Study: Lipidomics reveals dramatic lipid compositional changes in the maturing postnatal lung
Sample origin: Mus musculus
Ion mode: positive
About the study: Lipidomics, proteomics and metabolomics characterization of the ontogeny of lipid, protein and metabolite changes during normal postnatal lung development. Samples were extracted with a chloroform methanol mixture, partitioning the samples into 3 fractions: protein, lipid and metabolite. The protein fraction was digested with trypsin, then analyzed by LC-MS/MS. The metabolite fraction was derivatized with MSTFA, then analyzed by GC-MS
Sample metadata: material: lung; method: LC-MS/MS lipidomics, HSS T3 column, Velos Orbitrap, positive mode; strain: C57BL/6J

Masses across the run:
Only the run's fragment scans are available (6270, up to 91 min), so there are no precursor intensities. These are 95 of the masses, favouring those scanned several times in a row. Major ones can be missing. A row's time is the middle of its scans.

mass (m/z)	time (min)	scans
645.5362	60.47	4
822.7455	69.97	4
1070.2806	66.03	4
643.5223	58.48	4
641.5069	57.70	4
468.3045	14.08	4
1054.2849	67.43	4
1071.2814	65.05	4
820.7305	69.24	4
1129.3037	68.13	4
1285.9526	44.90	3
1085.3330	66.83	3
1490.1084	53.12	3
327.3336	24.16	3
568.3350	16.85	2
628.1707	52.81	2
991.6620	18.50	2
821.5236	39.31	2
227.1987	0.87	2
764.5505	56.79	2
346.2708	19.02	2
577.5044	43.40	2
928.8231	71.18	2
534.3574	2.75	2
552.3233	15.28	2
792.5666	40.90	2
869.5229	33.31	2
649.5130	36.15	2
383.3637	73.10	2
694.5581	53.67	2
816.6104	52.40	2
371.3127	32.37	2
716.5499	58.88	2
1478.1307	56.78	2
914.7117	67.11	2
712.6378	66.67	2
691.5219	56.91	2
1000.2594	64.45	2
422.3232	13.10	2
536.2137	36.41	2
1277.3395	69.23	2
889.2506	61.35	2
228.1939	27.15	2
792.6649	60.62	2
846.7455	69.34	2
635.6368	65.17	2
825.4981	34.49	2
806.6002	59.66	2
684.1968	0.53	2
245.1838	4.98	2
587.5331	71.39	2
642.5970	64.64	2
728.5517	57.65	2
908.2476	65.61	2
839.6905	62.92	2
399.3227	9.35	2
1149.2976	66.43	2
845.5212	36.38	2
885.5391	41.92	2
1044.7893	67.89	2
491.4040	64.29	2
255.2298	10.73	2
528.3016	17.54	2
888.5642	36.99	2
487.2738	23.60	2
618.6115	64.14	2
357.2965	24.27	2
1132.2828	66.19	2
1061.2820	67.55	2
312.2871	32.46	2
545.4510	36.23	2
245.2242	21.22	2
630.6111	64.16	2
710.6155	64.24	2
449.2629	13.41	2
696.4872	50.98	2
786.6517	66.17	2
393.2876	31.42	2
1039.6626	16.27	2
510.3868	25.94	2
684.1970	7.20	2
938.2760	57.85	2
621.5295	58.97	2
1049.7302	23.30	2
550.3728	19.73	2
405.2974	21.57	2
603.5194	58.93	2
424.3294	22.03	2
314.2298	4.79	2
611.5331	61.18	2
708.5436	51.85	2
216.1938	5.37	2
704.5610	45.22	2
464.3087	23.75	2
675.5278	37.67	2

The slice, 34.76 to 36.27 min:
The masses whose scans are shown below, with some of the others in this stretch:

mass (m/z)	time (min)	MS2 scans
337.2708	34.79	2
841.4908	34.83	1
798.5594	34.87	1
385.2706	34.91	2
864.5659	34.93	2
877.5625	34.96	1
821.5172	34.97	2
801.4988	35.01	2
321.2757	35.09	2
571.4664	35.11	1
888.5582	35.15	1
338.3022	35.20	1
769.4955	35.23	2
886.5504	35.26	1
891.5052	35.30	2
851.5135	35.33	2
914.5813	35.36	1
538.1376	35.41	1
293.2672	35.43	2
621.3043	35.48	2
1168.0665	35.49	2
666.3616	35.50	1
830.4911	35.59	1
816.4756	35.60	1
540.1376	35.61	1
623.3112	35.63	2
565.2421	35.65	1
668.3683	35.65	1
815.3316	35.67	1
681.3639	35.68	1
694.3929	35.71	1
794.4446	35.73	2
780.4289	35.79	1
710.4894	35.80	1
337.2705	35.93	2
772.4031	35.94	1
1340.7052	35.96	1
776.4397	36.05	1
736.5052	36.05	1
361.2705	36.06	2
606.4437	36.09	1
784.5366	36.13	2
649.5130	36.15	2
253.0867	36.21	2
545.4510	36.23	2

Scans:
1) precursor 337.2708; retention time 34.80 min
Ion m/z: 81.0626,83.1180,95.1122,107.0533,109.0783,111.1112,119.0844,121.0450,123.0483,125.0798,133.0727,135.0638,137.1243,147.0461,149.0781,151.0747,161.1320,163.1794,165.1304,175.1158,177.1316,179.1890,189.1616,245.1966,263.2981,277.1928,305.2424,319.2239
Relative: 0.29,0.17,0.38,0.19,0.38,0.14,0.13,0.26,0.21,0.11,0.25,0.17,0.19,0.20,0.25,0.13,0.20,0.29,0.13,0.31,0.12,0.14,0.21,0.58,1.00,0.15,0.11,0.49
Tentative composition C21H37O3+. Some main peaks are unassigned, so the spectrum may be mixed.

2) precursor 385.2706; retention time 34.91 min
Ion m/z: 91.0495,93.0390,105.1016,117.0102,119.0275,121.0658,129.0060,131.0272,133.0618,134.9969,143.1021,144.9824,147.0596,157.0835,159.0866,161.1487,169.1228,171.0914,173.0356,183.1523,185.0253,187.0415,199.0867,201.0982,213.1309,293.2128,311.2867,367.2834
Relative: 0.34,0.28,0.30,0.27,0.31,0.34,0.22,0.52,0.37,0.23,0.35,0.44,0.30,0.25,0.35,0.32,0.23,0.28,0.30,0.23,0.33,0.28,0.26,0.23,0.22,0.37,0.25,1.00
Composition C25H37O3+; not identified further. This scan alone may not settle the call. Some main peaks are unassigned, so the spectrum may be mixed.

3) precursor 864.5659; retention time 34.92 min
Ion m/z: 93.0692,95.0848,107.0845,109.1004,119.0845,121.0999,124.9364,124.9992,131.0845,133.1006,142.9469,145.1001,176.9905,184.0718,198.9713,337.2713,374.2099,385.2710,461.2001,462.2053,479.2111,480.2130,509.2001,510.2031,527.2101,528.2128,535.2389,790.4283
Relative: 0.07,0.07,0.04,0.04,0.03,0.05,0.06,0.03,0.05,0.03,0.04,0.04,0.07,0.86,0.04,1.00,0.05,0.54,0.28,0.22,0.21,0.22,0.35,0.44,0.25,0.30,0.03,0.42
Fragments with one fitting formula: 95.0848 C7H11+, 93.0692 C7H9+. No formula scored well. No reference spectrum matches.

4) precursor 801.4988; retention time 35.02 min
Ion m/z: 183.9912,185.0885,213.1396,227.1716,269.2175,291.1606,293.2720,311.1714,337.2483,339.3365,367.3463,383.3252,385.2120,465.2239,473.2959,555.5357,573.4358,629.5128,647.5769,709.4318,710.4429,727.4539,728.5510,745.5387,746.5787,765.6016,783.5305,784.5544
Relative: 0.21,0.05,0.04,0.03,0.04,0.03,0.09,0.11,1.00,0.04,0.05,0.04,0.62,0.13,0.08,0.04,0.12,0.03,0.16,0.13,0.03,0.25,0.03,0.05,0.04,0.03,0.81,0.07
Tentative composition C46H74O9P+.
Assigned peaks:
- 465.2239 C28H33O6+
- 385.2120 C20H34O5P+
- 337.2483 C17H38O4P+
- 183.9912 C7H5O4P+•

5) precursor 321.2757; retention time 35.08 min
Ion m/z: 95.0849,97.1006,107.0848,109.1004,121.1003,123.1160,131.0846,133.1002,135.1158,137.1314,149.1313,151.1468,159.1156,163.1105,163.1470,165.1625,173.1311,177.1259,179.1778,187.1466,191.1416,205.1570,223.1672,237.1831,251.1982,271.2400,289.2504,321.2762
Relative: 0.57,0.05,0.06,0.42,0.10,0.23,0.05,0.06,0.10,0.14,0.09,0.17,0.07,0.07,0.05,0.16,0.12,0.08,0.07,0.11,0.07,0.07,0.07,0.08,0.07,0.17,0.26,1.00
C21H37O2+; most likely C21H36O2 as [M+H]+. No structure assigned. Class: Fatty Acyls.
Assigned peaks:
- 321.2762 C21H37O2+ (precursor)
- 289.2504 C20H33O+ (loss of CH4O)
- 271.2400 C20H31+
- 251.1982 C16H27O2+ (loss of C5H10)
- 237.1831 C15H25O2+ (loss of C6H12)
- 223.1672 C14H23O2+ (loss of C7H14)
- 205.1570 C14H21O+
- 191.1416 C13H19O+
- 179.1778 C13H23+
- 177.1259 C12H17O+
- 173.1311 C13H17+
- 165.1625 C12H21+
- 163.1470 C12H19+
- 163.1105 C11H15O+
- 159.1156 C12H15+
- 151.1468 C11H19+
- 149.1313 C11H17+
- 137.1314 C10H17+
- 135.1158 C10H15+
- 133.1002 C10H13+
- 131.0846 C10H11+
- 123.1160 C9H15+
- 121.1003 C9H13+
- 109.1004 C8H13+
- 107.0848 C8H11+
- 97.1006 C7H13+
- 95.0849 C7H11+

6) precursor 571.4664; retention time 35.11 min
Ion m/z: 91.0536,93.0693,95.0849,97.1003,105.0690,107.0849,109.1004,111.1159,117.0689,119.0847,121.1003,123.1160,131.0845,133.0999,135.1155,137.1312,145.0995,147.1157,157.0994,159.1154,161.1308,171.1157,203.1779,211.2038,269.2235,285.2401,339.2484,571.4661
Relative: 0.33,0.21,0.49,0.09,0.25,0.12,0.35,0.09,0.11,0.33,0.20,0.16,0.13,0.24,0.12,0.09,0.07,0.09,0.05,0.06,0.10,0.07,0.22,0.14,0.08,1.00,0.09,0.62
Composition C37H63O4+; not identified further. Class: Glycerolipids.
Assigned peaks:
- 571.4661 C37H63O4+ (precursor)
- 285.2401 C17H33O3+
- 269.2235 C20H29+
- 211.2038 C14H27O+
- 203.1779 C15H23+
- 171.1157 C13H15+
- 161.1308 C12H17+
- 159.1154 C12H15+
- 157.0994 C12H13+
- 147.1157 C11H15+
- 145.0995 C11H13+
- 137.1312 C10H17+
- 135.1155 C10H15+
- 133.0999 C10H13+
- 131.0845 C10H11+
- 123.1160 C9H15+
- 121.1003 C9H13+
- 119.0847 C9H11+
- 117.0689 C9H9+
- 111.1159 C8H15+
- 109.1004 C8H13+
- 107.0849 C8H11+
- 105.0690 C8H9+
- 97.1003 C7H13+
- 95.0849 C7H11+
- 93.0693 C7H9+
- 91.0536 C7H7+

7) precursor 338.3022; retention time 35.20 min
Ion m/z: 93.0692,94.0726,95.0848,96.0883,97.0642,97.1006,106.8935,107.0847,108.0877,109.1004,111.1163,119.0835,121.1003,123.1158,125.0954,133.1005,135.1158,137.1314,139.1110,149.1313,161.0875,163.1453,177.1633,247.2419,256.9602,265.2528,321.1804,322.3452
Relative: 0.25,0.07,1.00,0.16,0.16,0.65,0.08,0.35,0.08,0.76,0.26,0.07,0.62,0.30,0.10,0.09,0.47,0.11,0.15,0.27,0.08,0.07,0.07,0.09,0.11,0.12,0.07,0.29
Composition C21H40NO2+; not identified further.
Chance of each structure for C21H36O2 [M+NH4]+:
- 0.28 prop-2-ynyl (Z)-octadec-9-enoate, C#CCOC(=O)CCCCCCCC=CCCCCCCCC
- 0.72 other
Assigned peaks:
- 177.1633 C13H21+
- 149.1313 C11H17+
- 139.1110 C9H15O+
- 137.1314 C10H17+
- 135.1158 C10H15+
- 133.1005 C10H13+
- 125.0954 C8H13O+
- 123.1158 C9H15+
- 121.1003 C9H13+
- 111.1163 C8H15+
- 109.1004 C8H13+
- 107.0847 C8H11+
- 97.1006 C7H13+
- 97.0642 C6H9O+
- 95.0848 C7H11+
- 93.0692 C7H9+

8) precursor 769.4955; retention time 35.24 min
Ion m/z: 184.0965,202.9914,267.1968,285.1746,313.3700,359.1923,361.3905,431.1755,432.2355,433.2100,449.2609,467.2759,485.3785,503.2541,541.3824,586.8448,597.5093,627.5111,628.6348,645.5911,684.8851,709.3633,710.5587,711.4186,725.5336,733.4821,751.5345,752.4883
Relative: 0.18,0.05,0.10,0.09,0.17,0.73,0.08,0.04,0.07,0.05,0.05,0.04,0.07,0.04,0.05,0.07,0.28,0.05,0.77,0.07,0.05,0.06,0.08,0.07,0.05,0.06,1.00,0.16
Tentative composition C42H74O10P+. This scan alone may not settle the call. Some main peaks are unassigned, so the spectrum may be mixed.

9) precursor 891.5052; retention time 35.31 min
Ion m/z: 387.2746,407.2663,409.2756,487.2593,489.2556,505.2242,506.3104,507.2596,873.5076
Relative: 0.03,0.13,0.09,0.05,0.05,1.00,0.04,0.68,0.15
Tentative composition C50H77NaO10P+. This scan alone may not settle the call.

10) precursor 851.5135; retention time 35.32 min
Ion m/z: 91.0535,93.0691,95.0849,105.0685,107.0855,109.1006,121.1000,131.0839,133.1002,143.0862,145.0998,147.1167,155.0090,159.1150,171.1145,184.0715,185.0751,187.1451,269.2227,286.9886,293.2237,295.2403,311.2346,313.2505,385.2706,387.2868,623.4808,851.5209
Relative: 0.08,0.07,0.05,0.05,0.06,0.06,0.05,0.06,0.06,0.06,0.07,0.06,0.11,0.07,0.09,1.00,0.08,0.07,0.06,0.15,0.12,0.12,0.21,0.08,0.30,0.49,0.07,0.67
Fragments with one fitting formula: 145.0998 C11H13+, 133.1002 C10H13+, 121.1000 C9H13+, 109.1006 C8H13+, 93.0691 C7H9+, 91.0535 C7H7+. No formula scored well. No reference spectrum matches.

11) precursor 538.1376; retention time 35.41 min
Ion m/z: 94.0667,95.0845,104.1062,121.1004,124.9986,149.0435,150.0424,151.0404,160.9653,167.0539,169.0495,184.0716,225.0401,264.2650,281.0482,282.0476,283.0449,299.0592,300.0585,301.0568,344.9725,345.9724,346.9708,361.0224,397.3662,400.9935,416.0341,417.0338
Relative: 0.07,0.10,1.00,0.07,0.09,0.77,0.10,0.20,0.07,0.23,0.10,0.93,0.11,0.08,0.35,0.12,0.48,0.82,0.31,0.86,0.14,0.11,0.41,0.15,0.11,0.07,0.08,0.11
Fragments with one fitting formula: 169.0495 C9H5N4+, 149.0435 C5H9O5+, 121.1004 C9H13+, 104.1062 C5H14NO+, 95.0845 C7H11+. No formula scored well. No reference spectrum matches.

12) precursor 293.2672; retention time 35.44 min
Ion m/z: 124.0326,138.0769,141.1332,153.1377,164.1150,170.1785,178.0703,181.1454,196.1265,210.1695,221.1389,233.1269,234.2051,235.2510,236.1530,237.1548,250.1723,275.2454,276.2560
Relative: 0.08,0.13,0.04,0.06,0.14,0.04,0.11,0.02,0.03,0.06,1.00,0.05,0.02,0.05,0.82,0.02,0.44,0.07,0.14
Composition C17H33N4+; not identified further. This scan alone may not settle the call. Some main peaks are unassigned, so the spectrum may be mixed.

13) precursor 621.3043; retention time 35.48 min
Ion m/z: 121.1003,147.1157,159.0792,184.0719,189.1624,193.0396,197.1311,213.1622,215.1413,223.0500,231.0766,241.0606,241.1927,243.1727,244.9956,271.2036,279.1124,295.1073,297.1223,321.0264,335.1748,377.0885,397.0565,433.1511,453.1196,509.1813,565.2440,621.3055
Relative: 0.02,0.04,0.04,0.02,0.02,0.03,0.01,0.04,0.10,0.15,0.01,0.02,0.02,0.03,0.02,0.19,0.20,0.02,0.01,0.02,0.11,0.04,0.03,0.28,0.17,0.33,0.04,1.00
C33H51O7P2+; most likely C33H50O7P2 as [M+H]+. No structure assigned. Class: Benzene and substituted derivatives.
Assigned peaks:
- 621.3055 C33H51O7P2+ (precursor)
- 565.2440 C29H43O7P2+ (loss of C4H8)
- 509.1813 C25H35O7P2+
- 453.1196 C21H27O7P2+
- 433.1511 C19H31O7P2+
- 397.0565 C17H19O7P2+
- 377.0885 C15H23O7P2+
- 335.1748 C19H28O3P+
- 321.0264 C11H15O7P2+
- 297.1223 C15H22O4P+
- 295.1073 C15H20O4P+
- 279.1124 C15H20O3P+
- 271.2036 C19H27O+
- 244.9956 C5H11O7P2+
- 243.1727 C17H23O+
- 241.1927 C18H25+
- 241.0606 C11H14O4P+
- 223.0500 C11H12O3P+
- 215.1413 C15H19O+
- 213.1622 C16H21+
- 189.1624 C14H21+
- 159.0792 C11H11O+
- 147.1157 C11H15+
- 121.1003 C9H13+

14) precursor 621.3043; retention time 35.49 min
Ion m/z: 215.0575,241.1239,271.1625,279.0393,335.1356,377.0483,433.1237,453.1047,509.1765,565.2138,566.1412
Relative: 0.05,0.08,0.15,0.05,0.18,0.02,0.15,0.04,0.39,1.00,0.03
Composition C33H51O7P2+; not identified further. This scan alone may not settle the call. Some main peaks are unassigned, so the spectrum may be mixed.

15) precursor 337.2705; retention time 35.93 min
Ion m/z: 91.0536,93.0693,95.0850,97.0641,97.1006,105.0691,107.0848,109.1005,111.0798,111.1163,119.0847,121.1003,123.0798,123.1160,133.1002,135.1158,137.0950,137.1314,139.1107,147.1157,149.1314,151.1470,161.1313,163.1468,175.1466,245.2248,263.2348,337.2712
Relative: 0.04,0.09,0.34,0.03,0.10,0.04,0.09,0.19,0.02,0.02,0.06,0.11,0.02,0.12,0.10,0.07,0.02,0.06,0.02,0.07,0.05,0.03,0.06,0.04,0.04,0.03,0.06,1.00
Probably MG 18:2, C21H38O4, as [M+H-H2O]+.
Assigned peaks:
- 337.2712 C21H37O3+ (precursor)
- 263.2348 C18H31O+ (loss of C3H6O2)
- 245.2248 C18H29+ (loss of C3H8O3)
- 175.1466 C13H19+
- 163.1468 C12H19+
- 161.1313 C12H17+
- 151.1470 C11H19+
- 149.1314 C11H17+
- 147.1157 C11H15+
- 139.1107 C9H15O+
- 137.1314 C10H17+
- 137.0950 C9H13O+
- 135.1158 C10H15+
- 133.1002 C10H13+
- 123.1160 C9H15+
- 123.0798 C8H11O+
- 121.1003 C9H13+
- 119.0847 C9H11+
- 111.1163 C8H15+
- 111.0798 C7H11O+
- 109.1005 C8H13+
- 107.0848 C8H11+
- 105.0691 C8H9+
- 97.1006 C7H13+
- 97.0641 C6H9O+
- 95.0850 C7H11+
- 93.0693 C7H9+
- 91.0536 C7H7+

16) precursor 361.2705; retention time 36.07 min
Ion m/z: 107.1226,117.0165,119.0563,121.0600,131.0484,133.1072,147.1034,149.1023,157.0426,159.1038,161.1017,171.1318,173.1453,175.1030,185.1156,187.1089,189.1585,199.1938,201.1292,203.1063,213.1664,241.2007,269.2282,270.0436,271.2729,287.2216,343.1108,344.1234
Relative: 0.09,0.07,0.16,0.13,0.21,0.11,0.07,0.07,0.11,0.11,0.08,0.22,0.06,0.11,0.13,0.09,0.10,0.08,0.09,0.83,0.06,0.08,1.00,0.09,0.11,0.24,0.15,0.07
Tentative composition C23H37O3+.

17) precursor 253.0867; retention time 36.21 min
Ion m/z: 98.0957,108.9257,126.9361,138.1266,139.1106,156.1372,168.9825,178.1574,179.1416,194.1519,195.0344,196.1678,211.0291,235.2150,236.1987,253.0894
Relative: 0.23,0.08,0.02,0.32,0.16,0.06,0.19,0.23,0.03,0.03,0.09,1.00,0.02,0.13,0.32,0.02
Fragments with one fitting formula: 139.1106 C9H15O+. No formula scored well. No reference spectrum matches.

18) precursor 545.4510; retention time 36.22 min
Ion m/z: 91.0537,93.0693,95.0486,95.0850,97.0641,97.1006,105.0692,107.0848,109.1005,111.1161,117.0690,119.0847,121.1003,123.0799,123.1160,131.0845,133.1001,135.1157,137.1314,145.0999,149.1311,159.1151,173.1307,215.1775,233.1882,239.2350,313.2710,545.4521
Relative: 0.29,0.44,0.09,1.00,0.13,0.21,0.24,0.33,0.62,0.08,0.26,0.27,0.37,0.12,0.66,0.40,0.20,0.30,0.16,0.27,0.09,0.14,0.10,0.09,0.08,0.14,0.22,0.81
Composition C35H61O4+; not identified further. Class: Glycerolipids.
Assigned peaks:
- 545.4521 C35H61O4+ (precursor)
- 313.2710 C19H37O3+
- 239.2350 C16H31O+
- 233.1882 C16H25O+
- 215.1775 C16H23+
- 173.1307 C13H17+
- 159.1151 C12H15+
- 149.1311 C11H17+
- 145.0999 C11H13+
- 137.1314 C10H17+
- 135.1157 C10H15+
- 133.1001 C10H13+
- 131.0845 C10H11+
- 123.1160 C9H15+
- 123.0799 C8H11O+
- 121.1003 C9H13+
- 119.0847 C9H11+
- 117.0690 C9H9+
- 111.1161 C8H15+
- 109.1005 C8H13+
- 107.0848 C8H11+
- 105.0692 C8H9+
- 97.1006 C7H13+
- 97.0641 C6H9O+
- 95.0850 C7H11+
- 95.0486 C6H7O+
- 93.0693 C7H9+
- 91.0537 C7H7+

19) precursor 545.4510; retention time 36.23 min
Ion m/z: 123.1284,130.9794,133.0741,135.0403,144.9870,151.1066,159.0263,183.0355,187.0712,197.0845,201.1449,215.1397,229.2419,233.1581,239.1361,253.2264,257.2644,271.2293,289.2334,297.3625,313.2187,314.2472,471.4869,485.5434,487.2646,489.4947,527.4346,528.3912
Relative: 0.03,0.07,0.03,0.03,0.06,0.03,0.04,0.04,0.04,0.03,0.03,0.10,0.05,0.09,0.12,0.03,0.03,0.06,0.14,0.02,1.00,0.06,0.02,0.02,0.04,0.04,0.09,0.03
Composition C35H61O4+; not identified further. This scan alone may not settle the call. Some main peaks are unassigned, so the spectrum may be mixed.

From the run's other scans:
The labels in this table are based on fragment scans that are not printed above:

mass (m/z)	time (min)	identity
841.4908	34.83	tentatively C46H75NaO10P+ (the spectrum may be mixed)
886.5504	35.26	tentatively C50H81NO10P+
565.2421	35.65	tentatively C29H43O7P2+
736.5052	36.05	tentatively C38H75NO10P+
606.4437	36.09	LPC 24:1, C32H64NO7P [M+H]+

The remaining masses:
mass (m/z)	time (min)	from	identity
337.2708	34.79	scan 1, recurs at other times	tentatively C21H37O3+ (the spectrum may be mixed) (perhaps background, or a peak's tail)
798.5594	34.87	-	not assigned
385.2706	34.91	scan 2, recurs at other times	probably C25H37O3+ (the spectrum may be mixed) (perhaps background, or a peak's tail)
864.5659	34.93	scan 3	not assigned
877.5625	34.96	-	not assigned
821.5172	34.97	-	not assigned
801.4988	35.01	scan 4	tentatively C46H74O9P+
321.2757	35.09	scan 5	probably C21H36O2 [M+H]+
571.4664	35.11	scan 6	C37H63O4+
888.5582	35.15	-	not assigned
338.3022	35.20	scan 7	C21H40NO2+
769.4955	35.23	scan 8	tentatively C42H74O10P+ (the spectrum may be mixed)
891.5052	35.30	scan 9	tentatively C50H77NaO10P+
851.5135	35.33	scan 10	not assigned
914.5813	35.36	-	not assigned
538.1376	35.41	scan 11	not assigned
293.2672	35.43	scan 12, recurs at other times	probably C17H33N4+ (the spectrum may be mixed) (perhaps background, or a peak's tail)
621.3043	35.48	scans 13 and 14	probably C33H50O7P2 [M+H]+
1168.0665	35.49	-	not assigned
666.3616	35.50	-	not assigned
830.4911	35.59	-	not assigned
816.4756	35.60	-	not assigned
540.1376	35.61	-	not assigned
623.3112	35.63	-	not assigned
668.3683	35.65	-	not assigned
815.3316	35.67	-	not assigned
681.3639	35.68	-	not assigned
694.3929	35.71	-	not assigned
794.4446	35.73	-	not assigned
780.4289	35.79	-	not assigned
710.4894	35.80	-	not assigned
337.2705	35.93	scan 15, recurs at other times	likely MG 18:2, C21H38O4 [M+H-H2O]+ (perhaps background, or a peak's tail)
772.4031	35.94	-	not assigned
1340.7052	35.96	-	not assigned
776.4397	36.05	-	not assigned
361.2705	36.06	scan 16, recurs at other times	tentatively C23H37O3+ (perhaps background, or a peak's tail)
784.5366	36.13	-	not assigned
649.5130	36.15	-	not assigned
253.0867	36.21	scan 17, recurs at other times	not assigned (perhaps background, or a peak's tail)
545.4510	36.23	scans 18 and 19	C35H61O4+